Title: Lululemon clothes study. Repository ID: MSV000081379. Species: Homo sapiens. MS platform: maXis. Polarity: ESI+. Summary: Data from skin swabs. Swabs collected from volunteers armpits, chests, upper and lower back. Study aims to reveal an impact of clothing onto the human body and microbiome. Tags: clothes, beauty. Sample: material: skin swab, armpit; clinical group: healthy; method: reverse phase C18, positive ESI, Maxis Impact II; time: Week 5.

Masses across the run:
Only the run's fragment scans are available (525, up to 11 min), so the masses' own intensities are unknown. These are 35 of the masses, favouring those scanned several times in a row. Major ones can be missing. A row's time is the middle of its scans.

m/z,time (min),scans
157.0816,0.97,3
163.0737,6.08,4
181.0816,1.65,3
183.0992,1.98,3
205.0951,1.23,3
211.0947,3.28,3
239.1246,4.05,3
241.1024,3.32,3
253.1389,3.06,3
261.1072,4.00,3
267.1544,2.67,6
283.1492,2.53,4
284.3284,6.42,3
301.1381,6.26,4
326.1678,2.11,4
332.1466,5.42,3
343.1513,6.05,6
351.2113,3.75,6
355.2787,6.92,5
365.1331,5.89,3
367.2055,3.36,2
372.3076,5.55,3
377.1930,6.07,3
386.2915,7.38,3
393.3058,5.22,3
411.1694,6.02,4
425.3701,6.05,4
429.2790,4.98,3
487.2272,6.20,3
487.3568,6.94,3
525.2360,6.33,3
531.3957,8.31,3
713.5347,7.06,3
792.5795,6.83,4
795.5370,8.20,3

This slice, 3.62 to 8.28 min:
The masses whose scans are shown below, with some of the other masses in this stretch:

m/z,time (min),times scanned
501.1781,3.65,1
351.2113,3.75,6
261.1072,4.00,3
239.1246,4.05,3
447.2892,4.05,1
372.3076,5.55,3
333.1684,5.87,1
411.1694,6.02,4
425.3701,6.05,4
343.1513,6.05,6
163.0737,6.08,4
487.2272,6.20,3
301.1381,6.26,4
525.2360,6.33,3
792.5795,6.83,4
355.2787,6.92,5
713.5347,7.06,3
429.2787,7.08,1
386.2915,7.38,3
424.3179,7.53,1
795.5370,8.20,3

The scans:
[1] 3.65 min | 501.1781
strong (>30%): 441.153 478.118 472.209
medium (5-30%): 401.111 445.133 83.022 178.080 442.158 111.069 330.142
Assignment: By mass alone: 83.022 C3H3N2O+.

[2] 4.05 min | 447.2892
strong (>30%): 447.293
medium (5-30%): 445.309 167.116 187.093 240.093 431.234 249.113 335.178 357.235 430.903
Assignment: Tentative composition C21H44NaO8+. This ion alone may not settle the call.

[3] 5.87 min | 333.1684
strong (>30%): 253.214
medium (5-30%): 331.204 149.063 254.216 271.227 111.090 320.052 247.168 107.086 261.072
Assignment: [M+Na]+ of C14H30O5S; a weak lead is C12-ae1s (tentative), CCCCCCCCCCCCOCCOS(=O)(=O)O or something close to it. (p = 0.59). Likely class: Organic sulfuric acids and derivatives. A better scan would help confirm this.
Fragment ions: m/z 107.086 C8H11+ | m/z 149.063 C6H13O2S+ | m/z 253.214 C14H30NaO2+ loss of SO3

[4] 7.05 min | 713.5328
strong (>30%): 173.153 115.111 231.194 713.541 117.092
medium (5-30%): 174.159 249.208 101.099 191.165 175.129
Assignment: Ion C37H77O12+, likely [M+H]+ of C37H76O12; structure open. (p = 0.79). Likely class: Organooxygen compounds. A better scan would help confirm this.
Possible structures for C37H76O12 [M+H]+ (probability): 0.18 CCCCOCC(C)OCC(C)OCC(C)OCC(C)OCC(C)OCC(C)OCC(C)OCC(C)OCC(C)OCC(C)OCC(C)O | 0.12 CCCCOC(C)COC(C)COC(C)COC(C)COC(C)COC(C)COC(C)COC(C)COC(C)COC(C)COC(C)CO | 0.70 not listed
Fragment ions: m/z 115.111 C7H15O+ | m/z 117.092 C6H13O2+ | m/z 173.153 C10H21O2+ | m/z 191.165 C10H23O3+ | m/z 231.194 C13H27O3+ | m/z 249.208 C13H29O4+ | m/z 713.541 precursor

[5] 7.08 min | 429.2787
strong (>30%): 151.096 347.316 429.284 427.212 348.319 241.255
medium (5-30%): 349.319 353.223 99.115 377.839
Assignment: Tentative composition C20H43O7S+. The selected precursor is its M+2 isotope peak.

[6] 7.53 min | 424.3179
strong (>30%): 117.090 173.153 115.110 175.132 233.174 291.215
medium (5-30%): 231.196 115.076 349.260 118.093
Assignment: Tentative formulas, best first: C23H42N3O4+ 0.09.

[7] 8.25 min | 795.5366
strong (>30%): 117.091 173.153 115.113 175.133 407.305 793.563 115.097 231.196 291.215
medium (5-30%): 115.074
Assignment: Tentative composition C39H80NaO14+. A better scan would help confirm this. (p = 0.51).
Possible structures for C39H80O14 [M+Na]+ (probability): 0.27 CC(O)COC(C)COC(C)COC(C)COC(C)COC(C)COC(C)COC(C)COC(C)COC(C)COC(C)COC(C)COC(C)CO | 0.73 not listed
Fragment ions: m/z 115.074 C6H11O2+ | m/z 115.113 C7H15O+ | m/z 117.091 C6H13O2+ | m/z 173.153 C10H21O2+ | m/z 175.133 C9H19O3+ | m/z 231.196 C13H27O3+ | m/z 291.215 C15H31O5+ | m/z 407.305 C21H43O7+

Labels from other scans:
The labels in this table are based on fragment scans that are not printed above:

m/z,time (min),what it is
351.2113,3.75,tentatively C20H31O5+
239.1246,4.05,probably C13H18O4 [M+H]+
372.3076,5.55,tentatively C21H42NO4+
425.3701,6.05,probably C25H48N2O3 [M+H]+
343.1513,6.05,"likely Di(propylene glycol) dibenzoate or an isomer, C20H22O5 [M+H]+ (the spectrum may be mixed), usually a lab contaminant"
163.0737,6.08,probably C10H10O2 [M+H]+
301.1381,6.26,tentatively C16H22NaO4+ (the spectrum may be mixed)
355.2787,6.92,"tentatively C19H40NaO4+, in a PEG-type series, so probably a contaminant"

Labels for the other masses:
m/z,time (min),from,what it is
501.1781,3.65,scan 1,no label
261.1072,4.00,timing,probably [M+Na]+ of the molecule that gives 239.1246 (C13H18O4)
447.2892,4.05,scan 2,tentatively C21H44NaO8+
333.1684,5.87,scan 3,"tentatively C12-ae1s (tentative) or an isomer, C14H30O5S [M+Na]+, usually a lab contaminant"
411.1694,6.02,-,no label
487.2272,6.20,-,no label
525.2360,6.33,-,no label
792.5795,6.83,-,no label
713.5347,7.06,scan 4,probably C37H76O12 [M+H]+
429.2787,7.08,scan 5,perhaps an isotope peak of C20H43O7S+
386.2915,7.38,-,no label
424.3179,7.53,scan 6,no label
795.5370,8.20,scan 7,tentatively C39H80NaO14+

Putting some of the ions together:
- At 4.05 min, 2 masses probably come from one molecule, C13H18O4: 239.1246 [M+H]+ and 261.1072 [M+Na]+.